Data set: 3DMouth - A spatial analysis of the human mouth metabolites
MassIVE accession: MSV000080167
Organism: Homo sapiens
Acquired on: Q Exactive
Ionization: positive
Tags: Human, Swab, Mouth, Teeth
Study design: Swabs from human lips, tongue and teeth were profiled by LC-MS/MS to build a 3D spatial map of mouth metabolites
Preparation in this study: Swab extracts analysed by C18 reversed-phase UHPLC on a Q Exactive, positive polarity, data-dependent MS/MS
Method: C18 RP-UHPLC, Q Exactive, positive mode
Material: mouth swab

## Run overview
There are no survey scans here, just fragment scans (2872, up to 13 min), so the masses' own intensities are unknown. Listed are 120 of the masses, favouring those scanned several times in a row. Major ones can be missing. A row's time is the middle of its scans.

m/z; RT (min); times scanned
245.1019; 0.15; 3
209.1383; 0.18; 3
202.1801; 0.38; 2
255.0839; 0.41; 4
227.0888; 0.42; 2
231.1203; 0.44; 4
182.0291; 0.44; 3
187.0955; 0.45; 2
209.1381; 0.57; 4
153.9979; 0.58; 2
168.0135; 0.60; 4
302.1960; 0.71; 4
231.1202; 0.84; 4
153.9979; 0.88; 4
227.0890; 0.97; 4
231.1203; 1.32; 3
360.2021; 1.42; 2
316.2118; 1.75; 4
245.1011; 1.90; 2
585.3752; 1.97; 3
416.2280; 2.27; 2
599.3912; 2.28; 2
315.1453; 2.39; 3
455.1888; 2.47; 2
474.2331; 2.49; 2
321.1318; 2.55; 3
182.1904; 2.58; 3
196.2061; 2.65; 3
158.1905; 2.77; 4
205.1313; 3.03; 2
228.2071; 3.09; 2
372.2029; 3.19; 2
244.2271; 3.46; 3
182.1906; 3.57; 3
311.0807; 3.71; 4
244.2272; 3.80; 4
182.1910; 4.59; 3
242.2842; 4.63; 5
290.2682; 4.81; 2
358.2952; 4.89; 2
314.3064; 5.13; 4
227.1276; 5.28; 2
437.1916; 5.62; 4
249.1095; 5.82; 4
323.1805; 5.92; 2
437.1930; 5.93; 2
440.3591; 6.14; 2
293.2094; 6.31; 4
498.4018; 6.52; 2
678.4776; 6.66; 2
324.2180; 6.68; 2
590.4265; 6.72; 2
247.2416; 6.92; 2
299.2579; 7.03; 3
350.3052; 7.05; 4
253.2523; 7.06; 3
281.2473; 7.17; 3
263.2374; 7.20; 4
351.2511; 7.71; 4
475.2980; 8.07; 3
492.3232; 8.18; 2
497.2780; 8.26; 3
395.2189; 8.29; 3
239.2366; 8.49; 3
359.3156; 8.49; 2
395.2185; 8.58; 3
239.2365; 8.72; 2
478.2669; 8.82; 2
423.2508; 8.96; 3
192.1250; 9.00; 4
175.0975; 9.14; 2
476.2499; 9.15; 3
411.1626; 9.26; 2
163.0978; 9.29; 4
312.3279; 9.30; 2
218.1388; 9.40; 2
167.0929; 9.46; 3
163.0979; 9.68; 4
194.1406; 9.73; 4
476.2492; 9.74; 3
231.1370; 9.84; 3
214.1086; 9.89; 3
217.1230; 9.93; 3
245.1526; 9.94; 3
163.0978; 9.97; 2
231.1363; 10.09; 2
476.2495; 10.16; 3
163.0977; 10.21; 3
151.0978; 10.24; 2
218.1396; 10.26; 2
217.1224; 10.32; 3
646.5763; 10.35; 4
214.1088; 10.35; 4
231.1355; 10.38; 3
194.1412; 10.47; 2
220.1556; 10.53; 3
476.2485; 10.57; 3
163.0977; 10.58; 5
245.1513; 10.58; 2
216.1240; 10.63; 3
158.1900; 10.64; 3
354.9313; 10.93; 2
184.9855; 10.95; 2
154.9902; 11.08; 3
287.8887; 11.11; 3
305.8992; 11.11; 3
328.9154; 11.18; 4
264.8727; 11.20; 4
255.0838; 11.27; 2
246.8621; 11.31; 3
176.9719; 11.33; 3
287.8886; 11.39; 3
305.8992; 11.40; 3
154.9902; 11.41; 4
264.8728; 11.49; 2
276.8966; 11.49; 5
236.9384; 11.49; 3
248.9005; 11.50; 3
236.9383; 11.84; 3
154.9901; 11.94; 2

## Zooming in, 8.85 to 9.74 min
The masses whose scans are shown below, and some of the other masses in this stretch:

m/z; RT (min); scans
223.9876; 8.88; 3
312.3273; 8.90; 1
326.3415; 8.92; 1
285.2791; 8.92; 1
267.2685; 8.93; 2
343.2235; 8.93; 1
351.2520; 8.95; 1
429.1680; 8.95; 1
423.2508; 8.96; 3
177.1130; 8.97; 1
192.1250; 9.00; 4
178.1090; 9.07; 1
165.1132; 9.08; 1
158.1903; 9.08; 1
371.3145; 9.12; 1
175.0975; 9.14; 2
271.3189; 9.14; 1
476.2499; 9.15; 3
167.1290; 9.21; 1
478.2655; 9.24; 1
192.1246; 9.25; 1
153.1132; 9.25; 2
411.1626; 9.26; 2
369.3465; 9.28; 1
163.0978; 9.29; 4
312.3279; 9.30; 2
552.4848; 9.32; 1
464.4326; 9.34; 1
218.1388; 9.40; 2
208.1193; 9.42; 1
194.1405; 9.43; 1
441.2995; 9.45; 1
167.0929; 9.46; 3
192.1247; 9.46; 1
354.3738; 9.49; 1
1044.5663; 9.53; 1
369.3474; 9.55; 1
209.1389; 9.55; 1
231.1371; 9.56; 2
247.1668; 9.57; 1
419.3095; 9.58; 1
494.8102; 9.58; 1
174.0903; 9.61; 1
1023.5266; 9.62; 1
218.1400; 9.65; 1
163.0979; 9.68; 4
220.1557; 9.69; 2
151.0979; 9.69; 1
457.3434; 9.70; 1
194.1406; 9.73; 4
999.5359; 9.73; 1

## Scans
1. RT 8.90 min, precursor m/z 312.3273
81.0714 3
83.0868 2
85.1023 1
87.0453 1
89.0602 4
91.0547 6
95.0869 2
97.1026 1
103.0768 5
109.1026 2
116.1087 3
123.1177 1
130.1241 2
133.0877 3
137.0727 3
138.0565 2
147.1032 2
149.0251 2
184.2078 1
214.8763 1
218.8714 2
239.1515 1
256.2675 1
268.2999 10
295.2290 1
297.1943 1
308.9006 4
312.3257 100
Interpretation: C20H42NO+; most likely C20H41NO as [M+H]+. No structure assigned.

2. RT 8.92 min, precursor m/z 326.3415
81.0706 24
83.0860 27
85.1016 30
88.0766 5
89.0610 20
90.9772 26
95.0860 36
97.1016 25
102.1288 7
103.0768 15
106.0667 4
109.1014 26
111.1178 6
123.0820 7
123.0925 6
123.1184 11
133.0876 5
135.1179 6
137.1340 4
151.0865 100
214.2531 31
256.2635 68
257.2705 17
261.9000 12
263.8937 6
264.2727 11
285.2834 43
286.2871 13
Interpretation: Fragments with one fitting formula: 123.1184 C9H15+, 123.0925 C7H11N2+, 123.0820 C8H11O+, 111.1178 C8H15+, 109.1014 C8H13+, 103.0768 C5H11O2+, 102.1288 C6H16N+, 97.1016 C7H13+, 95.0860 C7H11+, 89.0610 C4H9O2+, 85.1016 C6H13+, 83.0860 C6H11+, 81.0706 C6H9+. Often a marker: 89.0610 (polyethylene glycol unit); isomers are possible.

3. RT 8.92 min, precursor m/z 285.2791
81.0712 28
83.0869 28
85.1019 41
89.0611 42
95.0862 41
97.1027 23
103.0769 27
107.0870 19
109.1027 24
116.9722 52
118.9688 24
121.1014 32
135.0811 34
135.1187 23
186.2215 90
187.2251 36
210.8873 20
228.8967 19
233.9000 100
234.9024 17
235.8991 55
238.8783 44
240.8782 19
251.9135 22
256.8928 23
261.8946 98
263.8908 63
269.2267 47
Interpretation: C18H37O2+; most likely C18H36O2 as [M+H]+. No structure assigned.

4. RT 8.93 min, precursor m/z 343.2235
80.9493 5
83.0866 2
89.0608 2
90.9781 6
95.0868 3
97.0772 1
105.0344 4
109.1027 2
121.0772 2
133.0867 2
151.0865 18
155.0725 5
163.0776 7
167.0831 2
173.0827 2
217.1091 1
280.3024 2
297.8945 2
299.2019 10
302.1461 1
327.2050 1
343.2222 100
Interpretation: Fragments with one fitting formula: 109.1027 C8H13+, 97.0772 C5H9N2+, 95.0868 C7H11+, 89.0608 C4H9O2+, 83.0866 C6H11+.

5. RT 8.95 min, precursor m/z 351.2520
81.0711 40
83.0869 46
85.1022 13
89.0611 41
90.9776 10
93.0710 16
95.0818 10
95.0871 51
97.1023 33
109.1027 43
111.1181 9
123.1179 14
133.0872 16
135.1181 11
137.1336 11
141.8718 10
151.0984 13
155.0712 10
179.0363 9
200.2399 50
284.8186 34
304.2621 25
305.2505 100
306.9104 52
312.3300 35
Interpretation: Fragments with one fitting formula: 137.1336 C10H17+, 135.1181 C10H15+, 123.1179 C9H15+, 111.1181 C8H15+, 109.1027 C8H13+, 97.1023 C7H13+, 95.0871 C7H11+, 93.0710 C7H9+, 89.0611 C4H9O2+, 85.1022 C6H13+, 83.0869 C6H11+, 81.0711 C6H9+. Often a marker: 89.0611 (polyethylene glycol unit); isomers are possible.

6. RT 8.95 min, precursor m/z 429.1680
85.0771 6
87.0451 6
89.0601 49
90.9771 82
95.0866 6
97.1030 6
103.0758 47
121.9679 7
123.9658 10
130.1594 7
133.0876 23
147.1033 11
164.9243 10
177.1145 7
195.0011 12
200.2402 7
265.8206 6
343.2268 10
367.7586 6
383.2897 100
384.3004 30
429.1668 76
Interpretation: Fragments with one fitting formula: 130.1594 C8H20N+, 97.1030 C7H13+, 95.0866 C7H11+, 89.0601 C4H9O2+, 87.0451 C4H7O2+, 85.0771 C4H9N2+. Often a marker: 89.0601 (polyethylene glycol unit); isomers are possible.

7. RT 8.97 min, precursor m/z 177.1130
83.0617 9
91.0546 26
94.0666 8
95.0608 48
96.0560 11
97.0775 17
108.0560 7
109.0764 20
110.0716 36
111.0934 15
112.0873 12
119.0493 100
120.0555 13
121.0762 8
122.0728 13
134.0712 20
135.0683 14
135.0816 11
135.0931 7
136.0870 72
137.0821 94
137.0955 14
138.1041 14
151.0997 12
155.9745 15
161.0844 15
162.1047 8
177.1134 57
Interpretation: The ion is C9H13N4+.
Fragment ions: 83.0617 C4H7N2+ (loss of C5H6N2); 91.0546 C7H7+ (loss of C2H6N4); 94.0666 C6H8N+ (loss of C3H5N3); 95.0608 C5H7N2+ (loss of C4H6N2); 96.0560 C4H6N3+ (loss of C5H7N); 97.0775 C5H9N2+ (loss of C4H4N2); 108.0560 C5H6N3+ (loss of C4H7N); 109.0764 C6H9N2+ (loss of C3H4N2); 110.0716 C5H8N3+ (loss of C4H5N); 111.0934 C6H11N2+ (loss of C3H2N2); 112.0873 C5H10N3+ (loss of C4H3N); 121.0762 C7H9N2+ (loss of C2H4N2); 122.0728 C6H8N3+ (loss of C3H5N); 134.0712 C7H8N3+ (loss of C2H5N); 135.0683 C6H7N4+ (loss of C3H6); 135.0931 C8H11N2+ (loss of CH2N2); 136.0870 C7H10N3+ (loss of C2H3N); 137.0821 C6H9N4+ (loss of C3H4); 138.1041 C7H12N3+ (loss of C2HN); 151.0997 C7H11N4+ (loss of C2H2); 177.1134 precursor

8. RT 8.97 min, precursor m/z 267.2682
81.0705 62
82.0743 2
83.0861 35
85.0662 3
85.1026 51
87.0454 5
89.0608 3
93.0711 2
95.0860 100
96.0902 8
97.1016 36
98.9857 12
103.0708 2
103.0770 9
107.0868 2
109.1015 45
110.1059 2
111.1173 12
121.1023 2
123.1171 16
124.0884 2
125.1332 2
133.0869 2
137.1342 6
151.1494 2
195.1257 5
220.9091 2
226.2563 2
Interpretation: Comes out with scan 3, and together they fit one molecule, C18H36O2, as [M+H]+ there and [M+H-H2O]+ here. So this ion is probably C18H35O+.
Possible structures for C18H36O2 [M+H-H2O]+ (probability): 0.10 stearic acid, CCCCCCCCCCCCCCCCCC(=O)O; 0.90 other
Fragment ions: 81.0705 C6H9+; 83.0861 C6H11+; 85.1026 C6H13+; 95.0860 C7H11+; 97.1016 C7H13+; 109.1015 C8H13+; 111.1173 C8H15+; 123.1171 C9H15+; 137.1342 C10H17+

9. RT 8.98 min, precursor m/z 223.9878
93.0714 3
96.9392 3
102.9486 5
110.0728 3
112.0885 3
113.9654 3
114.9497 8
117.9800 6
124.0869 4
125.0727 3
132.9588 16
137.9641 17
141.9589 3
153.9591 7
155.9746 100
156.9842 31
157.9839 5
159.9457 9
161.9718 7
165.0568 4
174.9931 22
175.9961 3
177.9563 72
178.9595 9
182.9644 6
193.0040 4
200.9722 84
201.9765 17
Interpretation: Reads as inorganic or metal-containing ion.

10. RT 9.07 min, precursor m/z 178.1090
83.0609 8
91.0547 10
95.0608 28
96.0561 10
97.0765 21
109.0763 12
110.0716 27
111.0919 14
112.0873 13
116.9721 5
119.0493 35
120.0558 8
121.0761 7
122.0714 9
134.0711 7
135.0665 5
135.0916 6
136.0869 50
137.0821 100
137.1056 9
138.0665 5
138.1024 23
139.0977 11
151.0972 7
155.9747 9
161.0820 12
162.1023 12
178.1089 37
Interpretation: The ion is C8H12N5+.
Fragment ions: 83.0609 C4H7N2+ (loss of C4H5N3); 95.0608 C5H7N2+ (loss of C3H5N3); 96.0561 C4H6N3+ (loss of C4H6N2); 97.0765 C5H9N2+ (loss of C3H3N3); 109.0763 C6H9N2+ (loss of C2H3N3); 110.0716 C5H8N3+ (loss of C3H4N2); 111.0919 C6H11N2+ (loss of C2HN3); 112.0873 C5H10N3+ (loss of C3H2N2); 120.0558 C6H6N3+ (loss of C2H6N2); 121.0761 C7H9N2+ (loss of CH3N3); 122.0714 C6H8N3+ (loss of C2H4N2); 134.0711 C7H8N3+ (loss of CH4N2); 135.0665 C6H7N4+ (loss of C2H5N); 136.0869 C7H10N3+ (loss of CH2N2); 137.0821 C6H9N4+ (loss of C2H3N); 138.1024 C7H12N3+ (loss of CN2); 139.0977 C6H11N4+ (loss of C2HN); 151.0972 C7H11N4+ (loss of HCN); 161.0820 C8H9N4+ (loss of NH3); 178.1089 precursor

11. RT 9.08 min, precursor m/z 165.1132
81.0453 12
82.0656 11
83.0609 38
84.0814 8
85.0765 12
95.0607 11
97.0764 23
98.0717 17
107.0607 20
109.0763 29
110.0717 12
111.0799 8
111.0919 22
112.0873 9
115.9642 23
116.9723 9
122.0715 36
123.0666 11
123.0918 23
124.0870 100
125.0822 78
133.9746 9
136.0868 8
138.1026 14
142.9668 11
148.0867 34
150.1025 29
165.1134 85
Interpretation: The ion is C8H13N4+.
Fragment ions: 81.0453 C4H5N2+ (loss of C4H8N2); 82.0656 C5H8N+ (loss of C3H5N3); 83.0609 C4H7N2+ (loss of C4H6N2); 84.0814 C5H10N+ (loss of C3H3N3); 85.0765 C4H9N2+ (loss of C4H4N2); 95.0607 C5H7N2+ (loss of C3H6N2); 97.0764 C5H9N2+ (loss of C3H4N2); 98.0717 C4H8N3+ (loss of C4H5N); 107.0607 C6H7N2+ (loss of C2H6N2); 109.0763 C6H9N2+ (loss of C2H4N2); 110.0717 C5H8N3+ (loss of C3H5N); 111.0919 C6H11N2+ (loss of C2H2N2); 112.0873 C5H10N3+ (loss of C3H3N); 122.0715 C6H8N3+ (loss of C2H5N); 123.0666 C5H7N4+ (loss of C3H6); 123.0918 C7H11N2+ (loss of CH2N2); 124.0870 C6H10N3+ (loss of C2H3N); 125.0822 C5H9N4+ (loss of C3H4); 136.0868 C7H10N3+ (loss of CH3N); 138.1026 C7H12N3+ (loss of HCN); 148.0867 C8H10N3+ (loss of NH3); 165.1134 precursor

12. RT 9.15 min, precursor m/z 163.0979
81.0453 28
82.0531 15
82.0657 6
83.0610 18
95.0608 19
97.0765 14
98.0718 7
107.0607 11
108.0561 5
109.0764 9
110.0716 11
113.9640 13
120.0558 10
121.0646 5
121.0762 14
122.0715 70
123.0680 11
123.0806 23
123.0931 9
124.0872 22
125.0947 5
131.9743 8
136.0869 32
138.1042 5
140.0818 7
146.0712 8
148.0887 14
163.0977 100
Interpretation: The ion is C8H11N4+.
Fragment ions: 81.0453 C4H5N2+ (loss of C4H6N2); 82.0657 C5H8N+ (loss of C3H3N3); 83.0610 C4H7N2+ (loss of C4H4N2); 95.0608 C5H7N2+ (loss of C3H4N2); 97.0765 C5H9N2+ (loss of C3H2N2); 98.0718 C4H8N3+ (loss of C4H3N); 107.0607 C6H7N2+ (loss of C2H4N2); 108.0561 C5H6N3+ (loss of C3H5N); 109.0764 C6H9N2+ (loss of C2H2N2); 110.0716 C5H8N3+ (loss of C3H3N); 120.0558 C6H6N3+ (loss of C2H5N); 121.0762 C7H9N2+ (loss of CH2N2); 122.0715 C6H8N3+ (loss of C2H3N); 123.0680 C5H7N4+ (loss of C3H4); 123.0931 C7H11N2+ (loss of CN2); 124.0872 C6H10N3+ (loss of C2HN); 136.0869 C7H10N3+ (loss of HCN); 146.0712 C8H8N3+ (loss of NH3); 163.0977 precursor

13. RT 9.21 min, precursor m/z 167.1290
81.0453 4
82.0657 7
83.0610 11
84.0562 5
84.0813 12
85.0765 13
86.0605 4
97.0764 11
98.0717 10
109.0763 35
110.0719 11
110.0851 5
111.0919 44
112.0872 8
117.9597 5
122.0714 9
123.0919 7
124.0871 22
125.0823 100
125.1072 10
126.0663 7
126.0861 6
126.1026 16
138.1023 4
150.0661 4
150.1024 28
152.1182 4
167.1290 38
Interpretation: C8H15N4+; most likely C8H14N4 as [M+H]+. No structure assigned.
Fragment ions: 81.0453 C4H5N2+ (loss of C4H10N2); 82.0657 C5H8N+ (loss of C3H7N3); 83.0610 C4H7N2+ (loss of C4H8N2); 84.0562 C3H6N3+ (loss of C5H9N); 84.0813 C5H10N+ (loss of C3H5N3); 85.0765 C4H9N2+ (loss of C4H6N2); 97.0764 C5H9N2+ (loss of C3H6N2); 98.0717 C4H8N3+ (loss of C4H7N); 109.0763 C6H9N2+ (loss of C2H6N2); 110.0719 C5H8N3+ (loss of C3H7N); 111.0919 C6H11N2+ (loss of C2H4N2); 112.0872 C5H10N3+ (loss of C3H5N); 122.0714 C6H8N3+ (loss of C2H7N); 123.0919 C7H11N2+ (loss of CH4N2); 124.0871 C6H10N3+ (loss of C2H5N); 125.0823 C5H9N4+ (loss of C3H6); 125.1072 C7H13N2+ (loss of CH2N2); 126.1026 C6H12N3+ (loss of C2H3N); 150.1024 C8H12N3+ (loss of NH3); 167.1290 precursor

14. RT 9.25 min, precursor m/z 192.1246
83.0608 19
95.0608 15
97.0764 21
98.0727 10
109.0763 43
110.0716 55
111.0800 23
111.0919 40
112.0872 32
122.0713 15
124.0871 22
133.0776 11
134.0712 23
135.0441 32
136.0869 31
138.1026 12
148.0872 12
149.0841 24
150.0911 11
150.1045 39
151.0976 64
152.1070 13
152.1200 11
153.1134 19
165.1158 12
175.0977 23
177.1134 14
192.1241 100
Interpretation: The ion is C9H14N5+.
Fragment ions: 83.0608 C4H7N2+; 95.0608 C5H7N2+ (loss of C4H7N3); 97.0764 C5H9N2+ (loss of C4H5N3); 98.0727 C4H8N3+ (loss of C5H6N2); 109.0763 C6H9N2+ (loss of C3H5N3); 110.0716 C5H8N3+ (loss of C4H6N2); 111.0919 C6H11N2+ (loss of C3H3N3); 112.0872 C5H10N3+ (loss of C4H4N2); 122.0713 C6H8N3+ (loss of C3H6N2); 124.0871 C6H10N3+ (loss of C3H4N2); 133.0776 C8H9N2+ (loss of CH5N3); 134.0712 C7H8N3+ (loss of C2H6N2); 136.0869 C7H10N3+ (loss of C2H4N2); 138.1026 C7H12N3+ (loss of C2H2N2); 148.0872 C8H10N3+ (loss of CH4N2); 149.0841 C7H9N4+ (loss of C2H5N); 150.1045 C8H12N3+ (loss of CH2N2); 151.0976 C7H11N4+ (loss of C2H3N); 152.1200 C8H14N3+ (loss of CN2); 153.1134 C7H13N4+ (loss of C2HN); 175.0977 C9H11N4+ (loss of NH3); 192.1241 precursor

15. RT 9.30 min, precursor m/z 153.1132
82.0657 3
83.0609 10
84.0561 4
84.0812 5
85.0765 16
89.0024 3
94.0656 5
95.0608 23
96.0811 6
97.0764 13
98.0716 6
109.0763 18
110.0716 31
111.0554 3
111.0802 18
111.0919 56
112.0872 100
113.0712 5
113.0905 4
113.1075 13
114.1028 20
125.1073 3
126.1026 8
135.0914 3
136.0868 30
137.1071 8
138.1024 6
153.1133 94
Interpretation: The ion is C7H13N4+.
Fragment ions: 83.0609 C4H7N2+ (loss of C3H6N2); 84.0561 C3H6N3+ (loss of C4H7N); 84.0812 C5H10N+ (loss of C2H3N3); 85.0765 C4H9N2+ (loss of C3H4N2); 94.0656 C6H8N+ (loss of CH5N3); 95.0608 C5H7N2+ (loss of C2H6N2); 96.0811 C6H10N+ (loss of CH3N3); 97.0764 C5H9N2+ (loss of C2H4N2); 98.0716 C4H8N3+ (loss of C3H5N); 109.0763 C6H9N2+ (loss of CH4N2); 110.0716 C5H8N3+ (loss of C2H5N); 111.0919 C6H11N2+ (loss of CH2N2); 112.0872 C5H10N3+ (loss of C2H3N); 113.1075 C6H13N2+ (loss of CN2); 114.1028 C5H12N3+ (loss of C2HN); 126.1026 C6H12N3+ (loss of HCN); 136.0868 C7H10N3+ (loss of NH3); 153.1133 precursor

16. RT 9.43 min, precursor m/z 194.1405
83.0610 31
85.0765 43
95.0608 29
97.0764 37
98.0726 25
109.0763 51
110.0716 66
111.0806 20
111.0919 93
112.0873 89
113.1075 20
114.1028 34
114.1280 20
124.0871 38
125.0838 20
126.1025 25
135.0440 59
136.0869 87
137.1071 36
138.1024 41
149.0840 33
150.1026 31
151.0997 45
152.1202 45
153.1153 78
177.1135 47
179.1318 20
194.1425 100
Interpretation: The ion is C9H16N5+.
Fragment ions: 83.0610 C4H7N2+; 85.0765 C4H9N2+; 95.0608 C5H7N2+ (loss of C4H9N3); 97.0764 C5H9N2+ (loss of C4H7N3); 98.0726 C4H8N3+ (loss of C5H8N2); 109.0763 C6H9N2+ (loss of C3H7N3); 110.0716 C5H8N3+ (loss of C4H8N2); 111.0919 C6H11N2+ (loss of C3H5N3); 112.0873 C5H10N3+ (loss of C4H6N2); 113.1075 C6H13N2+ (loss of C3H3N3); 114.1028 C5H12N3+ (loss of C4H4N2); 124.0871 C6H10N3+ (loss of C3H6N2); 125.0838 C5H9N4+ (loss of C4H7N); 126.1025 C6H12N3+ (loss of C3H4N2); 136.0869 C7H10N3+ (loss of C2H6N2); 137.1071 C8H13N2+ (loss of CH3N3); 138.1024 C7H12N3+ (loss of C2H4N2); 149.0840 C7H9N4+ (loss of C2H7N); 150.1026 C8H12N3+ (loss of CH4N2); 151.0997 C7H11N4+ (loss of C2H5N); 152.1202 C8H14N3+ (loss of CH2N2); 153.1153 C7H13N4+ (loss of C2H3N); 194.1425 precursor

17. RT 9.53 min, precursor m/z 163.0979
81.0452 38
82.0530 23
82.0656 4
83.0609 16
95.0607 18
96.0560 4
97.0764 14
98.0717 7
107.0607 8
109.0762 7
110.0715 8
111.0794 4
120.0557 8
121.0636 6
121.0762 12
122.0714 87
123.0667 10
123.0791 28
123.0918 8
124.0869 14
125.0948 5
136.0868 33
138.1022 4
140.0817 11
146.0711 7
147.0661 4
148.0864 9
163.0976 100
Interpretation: The ion is C8H11N4+.
Fragment ions: 81.0452 C4H5N2+ (loss of C4H6N2); 82.0656 C5H8N+ (loss of C3H3N3); 83.0609 C4H7N2+ (loss of C4H4N2); 95.0607 C5H7N2+ (loss of C3H4N2); 96.0560 C4H6N3+ (loss of C4H5N); 97.0764 C5H9N2+ (loss of C3H2N2); 98.0717 C4H8N3+ (loss of C4H3N); 107.0607 C6H7N2+ (loss of C2H4N2); 109.0762 C6H9N2+ (loss of C2H2N2); 110.0715 C5H8N3+ (loss of C3H3N); 120.0557 C6H6N3+ (loss of C2H5N); 121.0762 C7H9N2+ (loss of CH2N2); 122.0714 C6H8N3+ (loss of C2H3N); 123.0667 C5H7N4+ (loss of C3H4); 123.0918 C7H11N2+ (loss of CN2); 124.0869 C6H10N3+ (loss of C2HN); 136.0868 C7H10N3+ (loss of HCN); 146.0711 C8H8N3+ (loss of NH3); 147.0661 C7H7N4+ (loss of CH4); 163.0976 precursor

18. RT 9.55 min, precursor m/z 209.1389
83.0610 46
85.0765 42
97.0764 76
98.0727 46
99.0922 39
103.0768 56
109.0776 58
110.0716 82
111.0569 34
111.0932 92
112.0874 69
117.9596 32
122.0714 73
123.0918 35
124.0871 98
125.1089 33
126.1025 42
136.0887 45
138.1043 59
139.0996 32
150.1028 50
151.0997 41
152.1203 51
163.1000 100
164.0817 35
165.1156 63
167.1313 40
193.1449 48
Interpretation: Neutral losses: C2H7N to 164.0817. Fragments with one fitting formula: 125.1089 C7H13N2+, 111.0932 C6H11N2+, 103.0768 C5H11O2+, 99.0922 C5H11N2+, 97.0764 C5H9N2+, 85.0765 C4H9N2+, 83.0610 C4H7N2+.

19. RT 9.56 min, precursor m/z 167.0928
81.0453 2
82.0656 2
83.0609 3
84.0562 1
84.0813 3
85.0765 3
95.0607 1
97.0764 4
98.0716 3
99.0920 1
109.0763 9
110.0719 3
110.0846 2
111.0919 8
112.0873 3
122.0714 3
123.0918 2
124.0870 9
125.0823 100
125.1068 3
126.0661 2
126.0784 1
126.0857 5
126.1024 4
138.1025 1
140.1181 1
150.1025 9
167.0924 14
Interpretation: C7H11N4O+; most likely C7H10N4O as [M+H]+. No structure assigned. Likely class: Organonitrogen compounds.
Possible structures for C7H10N4O [M+H]+ (probability): 0.06 CC(=O)Nc1nc(C)nc(C)n1 (in silico); 0.05 CC(=O)Nc1nnc(C)c(C)n1 (in silico); 0.04 N-[6-(methylamino)pyrimidin-4-yl]acetamide, CNc1cc(NC(C)=O)ncn1; 0.85 other
Fragment ions: 109.0763 C6H9N2+ (loss of CH2N2O); 111.0919 C6H11N2+ (loss of CN2O); 124.0870 C6H10N3+ (loss of HNCO); 125.0823 C5H9N4+ (loss of C2H2O); 167.0924 precursor

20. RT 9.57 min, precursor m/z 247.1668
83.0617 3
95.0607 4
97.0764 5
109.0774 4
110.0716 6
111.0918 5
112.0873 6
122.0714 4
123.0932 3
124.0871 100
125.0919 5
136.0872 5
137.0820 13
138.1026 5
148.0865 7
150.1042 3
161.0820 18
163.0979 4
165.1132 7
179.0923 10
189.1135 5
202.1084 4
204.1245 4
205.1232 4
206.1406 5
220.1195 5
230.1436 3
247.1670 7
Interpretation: The ion is C12H19N6+.
Fragment ions: 95.0607 C5H7N2+; 97.0764 C5H9N2+; 110.0716 C5H8N3+; 111.0918 C6H11N2+; 112.0873 C5H10N3+; 122.0714 C6H8N3+; 124.0871 C6H10N3+; 136.0872 C7H10N3+; 137.0820 C6H9N4+; 138.1026 C7H12N3+; 148.0865 C8H10N3+ (loss of C4H9N3); 161.0820 C8H9N4+ (loss of C4H10N2); 163.0979 C8H11N4+ (loss of C4H8N2); 165.1132 C8H13N4+ (loss of C4H6N2); 189.1135 C10H13N4+ (loss of C2H6N2); 202.1084 C10H12N5+ (loss of C2H7N); 206.1406 C10H16N5+ (loss of C2H3N); 247.1670 precursor

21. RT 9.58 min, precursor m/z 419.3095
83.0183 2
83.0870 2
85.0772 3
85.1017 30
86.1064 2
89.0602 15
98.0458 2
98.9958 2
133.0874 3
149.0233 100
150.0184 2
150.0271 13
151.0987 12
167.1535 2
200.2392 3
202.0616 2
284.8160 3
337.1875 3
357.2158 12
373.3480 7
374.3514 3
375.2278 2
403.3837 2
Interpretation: Fragments with one fitting formula: 89.0602 C4H9O2+, 85.1017 C6H13+. Often a marker: 89.0602 (polyethylene glycol unit); isomers are possible.

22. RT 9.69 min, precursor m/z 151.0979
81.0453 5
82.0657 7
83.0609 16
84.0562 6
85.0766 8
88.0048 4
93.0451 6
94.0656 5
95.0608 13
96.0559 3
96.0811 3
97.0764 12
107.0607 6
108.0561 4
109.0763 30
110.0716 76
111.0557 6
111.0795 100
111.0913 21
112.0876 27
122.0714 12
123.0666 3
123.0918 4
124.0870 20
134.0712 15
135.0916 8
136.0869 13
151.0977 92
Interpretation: The ion is C7H11N4+.
Fragment ions: 81.0453 C4H5N2+ (loss of C3H6N2); 82.0657 C5H8N+ (loss of C2H3N3); 83.0609 C4H7N2+ (loss of C3H4N2); 84.0562 C3H6N3+ (loss of C4H5N); 85.0766 C4H9N2+ (loss of C3H2N2); 93.0451 C5H5N2+ (loss of C2H6N2); 94.0656 C6H8N+ (loss of CH3N3); 95.0608 C5H7N2+ (loss of C2H4N2); 97.0764 C5H9N2+ (loss of C2H2N2); 107.0607 C6H7N2+ (loss of CH4N2); 109.0763 C6H9N2+ (loss of CH2N2); 110.0716 C5H8N3+ (loss of C2H3N); 111.0913 C6H11N2+ (loss of CN2); 112.0876 C5H10N3+ (loss of C2HN); 122.0714 C6H8N3+ (loss of CH3N); 124.0870 C6H10N3+ (loss of HCN); 134.0712 C7H8N3+ (loss of NH3); 151.0977 precursor

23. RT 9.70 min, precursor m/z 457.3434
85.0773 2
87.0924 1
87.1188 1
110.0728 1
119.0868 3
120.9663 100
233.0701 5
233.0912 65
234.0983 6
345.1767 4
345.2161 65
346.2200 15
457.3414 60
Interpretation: [M+Na]+ of Tris(2-ethylhexyl)phosphate (C24H51O4P); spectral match. CCCCC(CC)COP(=O)(OCC(CC)CCCC)OCC(CC)CCCC Regioisomers cannot be ruled out by MS2.
Fragment ions: 233.0912 C8H19NaO4P+; 345.2161 C16H35NaO4P+; 457.3414 precursor

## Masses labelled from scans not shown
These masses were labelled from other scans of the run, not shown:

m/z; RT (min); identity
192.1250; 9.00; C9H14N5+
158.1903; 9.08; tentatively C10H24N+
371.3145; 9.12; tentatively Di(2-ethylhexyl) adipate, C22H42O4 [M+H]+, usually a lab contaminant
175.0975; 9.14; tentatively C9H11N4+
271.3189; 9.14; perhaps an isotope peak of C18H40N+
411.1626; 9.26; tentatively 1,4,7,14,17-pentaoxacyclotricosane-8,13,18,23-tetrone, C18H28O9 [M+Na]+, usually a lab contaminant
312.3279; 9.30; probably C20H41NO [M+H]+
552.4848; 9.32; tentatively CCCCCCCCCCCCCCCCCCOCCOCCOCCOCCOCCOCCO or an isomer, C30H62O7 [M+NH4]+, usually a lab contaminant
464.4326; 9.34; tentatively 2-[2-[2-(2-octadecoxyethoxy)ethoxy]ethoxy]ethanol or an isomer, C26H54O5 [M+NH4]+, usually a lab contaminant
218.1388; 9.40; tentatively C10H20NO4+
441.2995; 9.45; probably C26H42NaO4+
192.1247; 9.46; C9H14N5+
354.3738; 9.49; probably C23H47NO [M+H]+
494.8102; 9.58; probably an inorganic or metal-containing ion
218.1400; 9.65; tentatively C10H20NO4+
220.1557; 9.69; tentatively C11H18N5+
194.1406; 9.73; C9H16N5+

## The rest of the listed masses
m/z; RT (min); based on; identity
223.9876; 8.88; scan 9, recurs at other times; probably an inorganic or metal-containing ion (perhaps background, or a peak's tail)
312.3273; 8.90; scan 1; probably C20H41NO [M+H]+
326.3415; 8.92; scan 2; unknown
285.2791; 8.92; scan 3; probably C18H36O2 [M+H]+
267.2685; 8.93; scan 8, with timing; probably [M+H-H2O]+ of the molecule that gives 285.2791 (C18H36O2)
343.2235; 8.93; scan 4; unknown
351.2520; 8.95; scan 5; unknown
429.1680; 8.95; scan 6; unknown
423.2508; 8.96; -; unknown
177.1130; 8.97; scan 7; C9H13N4+
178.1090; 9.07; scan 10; C8H12N5+
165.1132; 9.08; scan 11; C8H13N4+
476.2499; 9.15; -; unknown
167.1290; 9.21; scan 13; probably C8H14N4 [M+H]+
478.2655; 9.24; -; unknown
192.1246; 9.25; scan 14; C9H14N5+
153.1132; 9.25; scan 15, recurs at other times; C7H13N4+ (perhaps background, or a peak's tail)
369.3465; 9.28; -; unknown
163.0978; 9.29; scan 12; C8H11N4+
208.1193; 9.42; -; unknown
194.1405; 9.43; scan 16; C9H16N5+
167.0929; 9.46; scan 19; probably C7H10N4O [M+H]+
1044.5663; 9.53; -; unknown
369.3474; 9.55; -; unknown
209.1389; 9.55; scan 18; unknown
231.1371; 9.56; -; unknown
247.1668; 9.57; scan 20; C12H19N6+
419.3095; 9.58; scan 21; unknown
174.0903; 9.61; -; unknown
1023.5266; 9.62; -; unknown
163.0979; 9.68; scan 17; C8H11N4+
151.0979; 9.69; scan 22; C7H11N4+
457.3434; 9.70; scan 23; putatively Tris(2-ethylhexyl)phosphate, C24H51O4P [M+Na]+, usually a lab contaminant
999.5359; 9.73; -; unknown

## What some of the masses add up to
- At 8.92 min, 2 masses probably come from one molecule, C18H36O2: 285.2791 [M+H]+ and 267.2685 [M+H-H2O]+.